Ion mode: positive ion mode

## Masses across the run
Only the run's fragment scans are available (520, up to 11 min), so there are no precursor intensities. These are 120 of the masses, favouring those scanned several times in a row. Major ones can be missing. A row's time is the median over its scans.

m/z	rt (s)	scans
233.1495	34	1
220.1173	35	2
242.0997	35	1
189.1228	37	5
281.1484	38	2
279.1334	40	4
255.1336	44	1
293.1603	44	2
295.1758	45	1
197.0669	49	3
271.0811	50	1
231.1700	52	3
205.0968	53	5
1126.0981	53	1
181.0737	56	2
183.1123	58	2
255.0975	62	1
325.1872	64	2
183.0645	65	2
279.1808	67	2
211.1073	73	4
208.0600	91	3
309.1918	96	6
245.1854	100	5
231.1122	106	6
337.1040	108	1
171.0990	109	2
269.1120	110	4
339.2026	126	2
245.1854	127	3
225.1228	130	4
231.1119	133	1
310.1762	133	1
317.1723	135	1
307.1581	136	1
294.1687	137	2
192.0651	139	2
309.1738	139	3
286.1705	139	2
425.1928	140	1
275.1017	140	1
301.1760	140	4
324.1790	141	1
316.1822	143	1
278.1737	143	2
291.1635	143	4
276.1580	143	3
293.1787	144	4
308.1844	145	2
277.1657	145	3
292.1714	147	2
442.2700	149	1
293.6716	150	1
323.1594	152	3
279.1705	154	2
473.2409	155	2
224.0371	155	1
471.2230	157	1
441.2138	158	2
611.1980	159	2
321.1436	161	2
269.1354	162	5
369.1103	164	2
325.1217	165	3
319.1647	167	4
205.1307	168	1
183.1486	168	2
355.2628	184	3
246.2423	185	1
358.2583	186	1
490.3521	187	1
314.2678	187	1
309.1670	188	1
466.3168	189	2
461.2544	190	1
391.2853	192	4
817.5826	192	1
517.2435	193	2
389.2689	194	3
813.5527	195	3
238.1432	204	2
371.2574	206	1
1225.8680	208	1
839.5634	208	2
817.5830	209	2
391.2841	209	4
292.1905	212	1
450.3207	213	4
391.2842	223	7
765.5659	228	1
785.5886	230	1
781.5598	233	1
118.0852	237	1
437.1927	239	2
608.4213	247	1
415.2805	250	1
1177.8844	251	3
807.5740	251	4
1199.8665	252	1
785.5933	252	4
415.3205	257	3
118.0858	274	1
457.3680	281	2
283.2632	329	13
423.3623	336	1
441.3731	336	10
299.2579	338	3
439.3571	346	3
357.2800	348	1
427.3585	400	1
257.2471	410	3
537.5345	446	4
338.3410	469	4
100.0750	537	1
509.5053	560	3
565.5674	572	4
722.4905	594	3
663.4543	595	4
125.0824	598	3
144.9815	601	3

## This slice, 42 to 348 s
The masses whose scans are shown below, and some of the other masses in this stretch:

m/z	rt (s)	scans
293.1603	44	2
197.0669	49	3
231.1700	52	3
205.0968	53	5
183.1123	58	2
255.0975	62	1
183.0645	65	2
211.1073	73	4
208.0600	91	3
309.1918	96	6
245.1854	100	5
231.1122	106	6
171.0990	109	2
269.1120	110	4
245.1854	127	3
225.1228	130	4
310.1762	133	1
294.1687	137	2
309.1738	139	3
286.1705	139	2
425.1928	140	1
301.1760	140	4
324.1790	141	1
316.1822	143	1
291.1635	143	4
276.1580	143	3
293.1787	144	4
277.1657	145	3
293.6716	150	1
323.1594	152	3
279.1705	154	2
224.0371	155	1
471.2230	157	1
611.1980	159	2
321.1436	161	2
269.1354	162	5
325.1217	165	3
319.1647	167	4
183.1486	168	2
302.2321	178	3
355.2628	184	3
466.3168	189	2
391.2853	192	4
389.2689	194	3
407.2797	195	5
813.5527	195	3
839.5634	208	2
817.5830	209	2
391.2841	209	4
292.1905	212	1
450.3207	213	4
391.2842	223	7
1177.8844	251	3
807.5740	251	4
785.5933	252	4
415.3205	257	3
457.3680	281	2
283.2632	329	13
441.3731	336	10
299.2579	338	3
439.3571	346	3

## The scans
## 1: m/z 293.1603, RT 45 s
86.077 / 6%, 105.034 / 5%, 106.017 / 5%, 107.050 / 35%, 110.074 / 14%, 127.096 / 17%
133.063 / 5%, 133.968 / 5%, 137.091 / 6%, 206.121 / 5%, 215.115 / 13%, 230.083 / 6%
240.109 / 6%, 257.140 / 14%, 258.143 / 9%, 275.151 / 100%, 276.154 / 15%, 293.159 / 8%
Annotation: Candidate ion formulas, none certain: C14H21N4O3+, score 0.46.

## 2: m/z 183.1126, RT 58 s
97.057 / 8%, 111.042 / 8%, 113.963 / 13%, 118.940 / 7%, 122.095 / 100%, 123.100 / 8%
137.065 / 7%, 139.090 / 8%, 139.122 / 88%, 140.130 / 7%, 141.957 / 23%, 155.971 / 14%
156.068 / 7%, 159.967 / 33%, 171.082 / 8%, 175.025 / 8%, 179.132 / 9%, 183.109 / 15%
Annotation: Best ion formula, uncertain: C9H15N2O2+. This ion alone may not settle the call.
Peak assignments: 139.122 = C8H15N2+ loss of CO2; 122.095 = C8H12N+ loss of CH3NO2

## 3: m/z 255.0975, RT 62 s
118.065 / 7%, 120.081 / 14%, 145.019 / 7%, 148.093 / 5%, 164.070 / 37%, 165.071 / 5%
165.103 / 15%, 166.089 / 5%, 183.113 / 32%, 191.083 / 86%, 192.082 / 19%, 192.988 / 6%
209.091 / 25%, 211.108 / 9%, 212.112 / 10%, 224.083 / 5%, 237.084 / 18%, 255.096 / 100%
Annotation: Composition C11H15N2O5+; not identified further.

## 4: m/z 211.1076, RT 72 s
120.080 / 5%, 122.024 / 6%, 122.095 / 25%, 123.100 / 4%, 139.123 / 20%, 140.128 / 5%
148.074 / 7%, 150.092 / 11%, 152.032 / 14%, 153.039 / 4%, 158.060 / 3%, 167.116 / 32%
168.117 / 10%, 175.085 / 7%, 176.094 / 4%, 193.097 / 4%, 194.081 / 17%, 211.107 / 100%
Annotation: C10H15N2O3+; most likely C10H14N2O3 as [M+H]+. No structure assigned.
Chance of each structure for C10H14N2O3 [M+H]+: NCCCCn1c(C=O)ccc1C(=O)O (in silico) 0.17; other 0.83
Peak assignments: 211.107 = precursor; 194.081 = C10H12NO3+ loss of NH3; 193.097 = C10H13N2O2+ loss of H2O; 176.094 = C10H12N2O+•; 175.085 = C10H11N2O+ loss of 2 H2O; 158.060 = C10H8NO+ loss of 2 H2O + NH3; 148.074 = C9H10NO+ loss of CH5NO2; 139.123 = C8H15N2+ loss of C2O3; 122.095 = C8H12N+ loss of C2H3NO3; 122.024 = C6H4NO2+ loss of C4H11NO; 120.080 = C8H10N+ loss of C2H5NO3

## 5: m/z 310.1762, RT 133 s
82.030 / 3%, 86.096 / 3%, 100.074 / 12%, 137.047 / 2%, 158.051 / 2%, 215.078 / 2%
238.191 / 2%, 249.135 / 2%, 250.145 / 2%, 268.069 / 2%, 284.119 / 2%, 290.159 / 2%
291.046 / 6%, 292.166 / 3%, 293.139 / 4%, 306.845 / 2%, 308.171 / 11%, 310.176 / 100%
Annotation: Neutral losses: H2O to 292.166. By mass alone: 86.096 C5H12N+. Commonly read as 86.096 (leucine or isoleucine immonium), though other structures fit.

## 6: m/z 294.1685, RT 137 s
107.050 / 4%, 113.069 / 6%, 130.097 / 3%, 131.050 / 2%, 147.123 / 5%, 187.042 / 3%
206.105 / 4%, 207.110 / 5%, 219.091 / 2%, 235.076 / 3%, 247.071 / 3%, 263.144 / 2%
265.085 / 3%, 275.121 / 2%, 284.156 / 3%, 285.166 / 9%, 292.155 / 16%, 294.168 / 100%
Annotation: Best ion formula, uncertain: C14H25NNaO4+. This ion alone may not settle the call.

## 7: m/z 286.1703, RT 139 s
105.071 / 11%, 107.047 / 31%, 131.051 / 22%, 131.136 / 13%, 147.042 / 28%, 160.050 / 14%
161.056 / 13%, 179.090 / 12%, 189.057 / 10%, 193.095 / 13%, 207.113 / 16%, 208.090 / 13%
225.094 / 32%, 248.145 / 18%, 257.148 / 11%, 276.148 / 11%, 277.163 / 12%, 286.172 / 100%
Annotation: No annotation.

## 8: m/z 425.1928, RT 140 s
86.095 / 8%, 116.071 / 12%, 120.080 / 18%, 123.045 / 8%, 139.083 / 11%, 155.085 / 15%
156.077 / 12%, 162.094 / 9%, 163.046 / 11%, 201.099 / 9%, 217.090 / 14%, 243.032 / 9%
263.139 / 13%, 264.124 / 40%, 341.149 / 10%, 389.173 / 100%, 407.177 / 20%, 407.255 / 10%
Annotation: Best ion formula, uncertain: C21H25N6O4+.
Peak assignments: 389.173 = C21H21N6O2+ loss of 2 H2O; 264.124 = C15H14N5+; 263.139 = C14H19N2O3+; 156.077 = C6H10N3O2+; 155.085 = C12H11+; 120.080 = C8H10N+; 116.071 = C5H10NO2+

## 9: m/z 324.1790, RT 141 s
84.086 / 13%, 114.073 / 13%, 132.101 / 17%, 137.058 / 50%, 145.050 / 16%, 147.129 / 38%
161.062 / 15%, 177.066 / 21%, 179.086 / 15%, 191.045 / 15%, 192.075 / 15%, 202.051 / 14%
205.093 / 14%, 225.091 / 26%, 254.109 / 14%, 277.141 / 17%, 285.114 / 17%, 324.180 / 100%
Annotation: Unassigned.

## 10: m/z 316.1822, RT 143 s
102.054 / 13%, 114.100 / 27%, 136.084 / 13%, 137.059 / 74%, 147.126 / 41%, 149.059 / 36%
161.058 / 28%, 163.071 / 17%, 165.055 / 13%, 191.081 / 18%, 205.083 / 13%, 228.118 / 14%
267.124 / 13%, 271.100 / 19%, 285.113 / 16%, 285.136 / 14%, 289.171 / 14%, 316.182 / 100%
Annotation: Neutral losses: HCN to 289.171. By mass alone: 102.054 C4H8NO2+.

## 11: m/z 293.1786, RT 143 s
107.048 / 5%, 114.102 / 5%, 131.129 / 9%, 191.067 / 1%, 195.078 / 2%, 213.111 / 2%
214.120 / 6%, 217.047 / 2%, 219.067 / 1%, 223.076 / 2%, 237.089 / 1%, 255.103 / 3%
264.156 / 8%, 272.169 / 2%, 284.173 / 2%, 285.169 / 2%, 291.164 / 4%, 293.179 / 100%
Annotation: By mass alone: 131.129 C5H15N4+.

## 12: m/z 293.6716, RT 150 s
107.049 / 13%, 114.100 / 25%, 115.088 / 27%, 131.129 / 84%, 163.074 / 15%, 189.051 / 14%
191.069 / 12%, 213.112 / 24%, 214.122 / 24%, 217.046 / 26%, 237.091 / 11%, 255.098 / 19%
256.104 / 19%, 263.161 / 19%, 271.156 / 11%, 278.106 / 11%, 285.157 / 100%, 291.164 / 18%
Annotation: Not annotated.

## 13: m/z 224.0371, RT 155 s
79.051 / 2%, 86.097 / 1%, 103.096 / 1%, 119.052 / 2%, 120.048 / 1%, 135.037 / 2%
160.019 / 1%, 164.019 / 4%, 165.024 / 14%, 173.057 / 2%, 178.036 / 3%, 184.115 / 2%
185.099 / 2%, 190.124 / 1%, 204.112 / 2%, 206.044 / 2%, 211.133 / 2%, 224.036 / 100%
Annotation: Best ion formula, uncertain: C10H10NO3S+.

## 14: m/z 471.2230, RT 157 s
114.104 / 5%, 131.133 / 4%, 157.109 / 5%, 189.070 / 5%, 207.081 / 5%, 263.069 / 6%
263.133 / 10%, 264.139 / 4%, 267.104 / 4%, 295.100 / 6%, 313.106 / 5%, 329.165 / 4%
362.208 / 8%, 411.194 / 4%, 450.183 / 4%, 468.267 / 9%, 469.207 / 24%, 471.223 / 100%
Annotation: Unassigned.

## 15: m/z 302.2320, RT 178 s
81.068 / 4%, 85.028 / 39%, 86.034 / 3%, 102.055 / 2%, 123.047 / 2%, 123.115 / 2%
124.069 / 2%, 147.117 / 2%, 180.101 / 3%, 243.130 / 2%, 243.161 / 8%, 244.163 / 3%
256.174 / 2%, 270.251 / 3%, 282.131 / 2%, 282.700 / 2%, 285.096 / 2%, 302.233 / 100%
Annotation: Composition C16H32NO4+; not identified further. Class: Fatty Acyls.
Peak assignments: 302.233 = precursor; 147.117 = C11H15+; 102.055 = C4H8NO2+; 85.028 = C4H5O2+

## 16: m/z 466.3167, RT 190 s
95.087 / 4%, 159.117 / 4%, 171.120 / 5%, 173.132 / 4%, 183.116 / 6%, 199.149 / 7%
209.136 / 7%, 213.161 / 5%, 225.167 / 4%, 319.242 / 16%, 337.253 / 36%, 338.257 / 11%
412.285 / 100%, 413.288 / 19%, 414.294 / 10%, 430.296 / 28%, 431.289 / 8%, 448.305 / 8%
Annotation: Tentative: glycocholic acid (C26H43NO6, [M+H]+), CC(CCC(=O)NCC(=O)O)C1CCC2C3C(O)CC4CC(O)CCC4(C)C3CC(O)C12C, or a close isomer.
Peak assignments: 448.305 = C26H42NO5+ loss of H2O; 430.296 = C26H40NO4+ loss of 2 H2O; 412.285 = C26H38NO3+ loss of 3 H2O; 337.253 = C24H33O+; 319.242 = C24H31+; 183.116 = C14H15+; 173.132 = C13H17+; 159.117 = C12H15+

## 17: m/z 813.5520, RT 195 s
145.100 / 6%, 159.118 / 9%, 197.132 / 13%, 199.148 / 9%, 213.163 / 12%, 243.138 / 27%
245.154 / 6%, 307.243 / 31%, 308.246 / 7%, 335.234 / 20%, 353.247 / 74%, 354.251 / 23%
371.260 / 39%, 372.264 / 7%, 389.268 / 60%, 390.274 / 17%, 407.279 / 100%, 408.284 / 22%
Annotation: Composition C48H77O10+; not identified further.
Peak assignments: 407.279 = C24H39O5+; 389.268 = C24H37O4+; 353.247 = C24H33O2+; 335.234 = C24H31O+; 307.243 = C23H31+; 243.138 = C16H19O2+; 213.163 = C16H21+; 199.148 = C15H19+; 197.132 = C15H17+; 145.100 = C11H13+

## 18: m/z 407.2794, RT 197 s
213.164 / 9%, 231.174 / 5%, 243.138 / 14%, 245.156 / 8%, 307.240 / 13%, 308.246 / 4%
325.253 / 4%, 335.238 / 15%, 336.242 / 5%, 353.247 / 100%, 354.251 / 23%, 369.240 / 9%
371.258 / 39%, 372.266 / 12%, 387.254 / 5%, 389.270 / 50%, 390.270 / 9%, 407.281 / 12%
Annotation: Composition C24H39O5+; not identified further. Class: Steroids and steroid derivatives.
Peak assignments: 407.281 = precursor; 389.270 = C24H37O4+ loss of H2O; 372.266 = C24H36O3+•; 371.258 = C24H35O3+ loss of 2 H2O; 353.247 = C24H33O2+ loss of 3 H2O; 335.238 = C24H31O+; 325.253 = C23H33O+; 307.240 = C23H31+; 231.174 = C16H23O+; 213.164 = C16H21+

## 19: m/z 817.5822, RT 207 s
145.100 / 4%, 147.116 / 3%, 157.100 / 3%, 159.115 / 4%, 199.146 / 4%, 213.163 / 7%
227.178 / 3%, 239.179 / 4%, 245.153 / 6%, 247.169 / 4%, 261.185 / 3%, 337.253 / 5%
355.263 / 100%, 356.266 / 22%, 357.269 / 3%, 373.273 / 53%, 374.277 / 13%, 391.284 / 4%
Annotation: Composition C48H81O10+; not identified further.
Peak assignments: 373.273 = C24H37O3+; 355.263 = C24H35O2+; 337.253 = C24H33O+; 245.153 = C16H21O2+; 239.179 = C18H23+; 213.163 = C16H21+

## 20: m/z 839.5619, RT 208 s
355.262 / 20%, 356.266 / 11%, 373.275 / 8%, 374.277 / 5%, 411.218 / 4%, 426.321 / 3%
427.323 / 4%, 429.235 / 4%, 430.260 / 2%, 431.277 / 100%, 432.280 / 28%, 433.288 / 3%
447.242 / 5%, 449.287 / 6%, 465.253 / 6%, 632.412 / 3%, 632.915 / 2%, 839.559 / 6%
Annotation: Composition C48H80NaO10+; not identified further. Class: Steroids and steroid derivatives.
Peak assignments: 839.559 = precursor; 356.266 = C22H37NaO2+•

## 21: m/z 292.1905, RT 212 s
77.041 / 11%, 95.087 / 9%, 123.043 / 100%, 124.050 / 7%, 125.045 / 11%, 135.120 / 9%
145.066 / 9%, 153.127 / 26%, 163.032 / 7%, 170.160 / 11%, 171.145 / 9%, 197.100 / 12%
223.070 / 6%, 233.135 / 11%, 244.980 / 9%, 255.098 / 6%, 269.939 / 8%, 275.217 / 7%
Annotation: Best ion formula, uncertain: C17H26NO3+.
Peak assignments: 153.127 = C10H17O+; 123.043 = C7H7O2+

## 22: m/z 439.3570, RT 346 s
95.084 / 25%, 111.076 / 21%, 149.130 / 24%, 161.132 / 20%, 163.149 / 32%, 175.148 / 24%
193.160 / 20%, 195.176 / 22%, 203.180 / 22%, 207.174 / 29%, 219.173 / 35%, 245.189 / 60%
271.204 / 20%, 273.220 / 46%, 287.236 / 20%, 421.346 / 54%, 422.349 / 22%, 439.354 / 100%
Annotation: Composition C30H47O2+; not identified further.
Peak assignments: 439.354 = precursor; 421.346 = C30H45O+ loss of H2O; 287.236 = C20H31O+; 273.220 = C19H29O+; 271.204 = C19H27O+; 245.189 = C17H25O+; 219.173 = C15H23O+; 207.174 = C14H23O+; 175.148 = C13H19+; 163.149 = C12H19+; 161.132 = C12H17+; 95.084 = C7H11+

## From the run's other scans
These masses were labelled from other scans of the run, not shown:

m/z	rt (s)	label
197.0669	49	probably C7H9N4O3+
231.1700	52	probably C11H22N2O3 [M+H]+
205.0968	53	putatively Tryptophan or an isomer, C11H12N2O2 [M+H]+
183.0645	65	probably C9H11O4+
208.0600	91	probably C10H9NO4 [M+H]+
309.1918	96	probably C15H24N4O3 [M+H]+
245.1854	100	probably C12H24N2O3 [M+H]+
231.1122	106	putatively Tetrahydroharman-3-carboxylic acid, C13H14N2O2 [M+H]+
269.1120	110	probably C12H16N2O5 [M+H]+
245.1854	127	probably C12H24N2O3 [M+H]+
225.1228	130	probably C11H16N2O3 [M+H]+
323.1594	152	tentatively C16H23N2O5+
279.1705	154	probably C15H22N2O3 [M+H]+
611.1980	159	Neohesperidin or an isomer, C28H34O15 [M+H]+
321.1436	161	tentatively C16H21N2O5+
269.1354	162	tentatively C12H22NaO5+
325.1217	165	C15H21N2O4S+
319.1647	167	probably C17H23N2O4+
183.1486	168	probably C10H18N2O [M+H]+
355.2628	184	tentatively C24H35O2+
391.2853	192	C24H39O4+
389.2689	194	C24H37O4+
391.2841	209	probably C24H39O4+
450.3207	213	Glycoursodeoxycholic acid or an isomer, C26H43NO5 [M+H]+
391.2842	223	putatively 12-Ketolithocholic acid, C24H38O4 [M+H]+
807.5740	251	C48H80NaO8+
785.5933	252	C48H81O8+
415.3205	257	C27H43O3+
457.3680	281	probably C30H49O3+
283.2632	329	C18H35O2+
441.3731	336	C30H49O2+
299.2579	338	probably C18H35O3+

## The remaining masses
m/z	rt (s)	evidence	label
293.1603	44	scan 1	unassigned
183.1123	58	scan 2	tentatively C9H15N2O2+
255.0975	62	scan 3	probably C11H15N2O5+
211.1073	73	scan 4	probably C10H14N2O3 [M+H]+
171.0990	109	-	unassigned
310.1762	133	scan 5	unassigned
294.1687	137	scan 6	tentatively C14H25NNaO4+
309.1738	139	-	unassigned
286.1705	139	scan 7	unassigned
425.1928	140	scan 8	tentatively C21H25N6O4+
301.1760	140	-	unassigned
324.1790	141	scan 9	unassigned
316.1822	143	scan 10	unassigned
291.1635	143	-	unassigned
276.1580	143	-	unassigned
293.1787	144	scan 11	unassigned
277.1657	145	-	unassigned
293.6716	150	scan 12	unassigned
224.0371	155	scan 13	tentatively C10H10NO3S+
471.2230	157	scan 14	unassigned
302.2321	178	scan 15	C16H32NO4+
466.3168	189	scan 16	tentatively glycocholic acid or an isomer, C26H43NO6 [M+H]+
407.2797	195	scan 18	C24H39O5+
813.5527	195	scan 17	C48H77O10+
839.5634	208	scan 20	C48H80NaO10+
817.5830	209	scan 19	C48H81O10+
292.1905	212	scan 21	tentatively C17H26NO3+
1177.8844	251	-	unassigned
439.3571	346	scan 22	C30H47O2+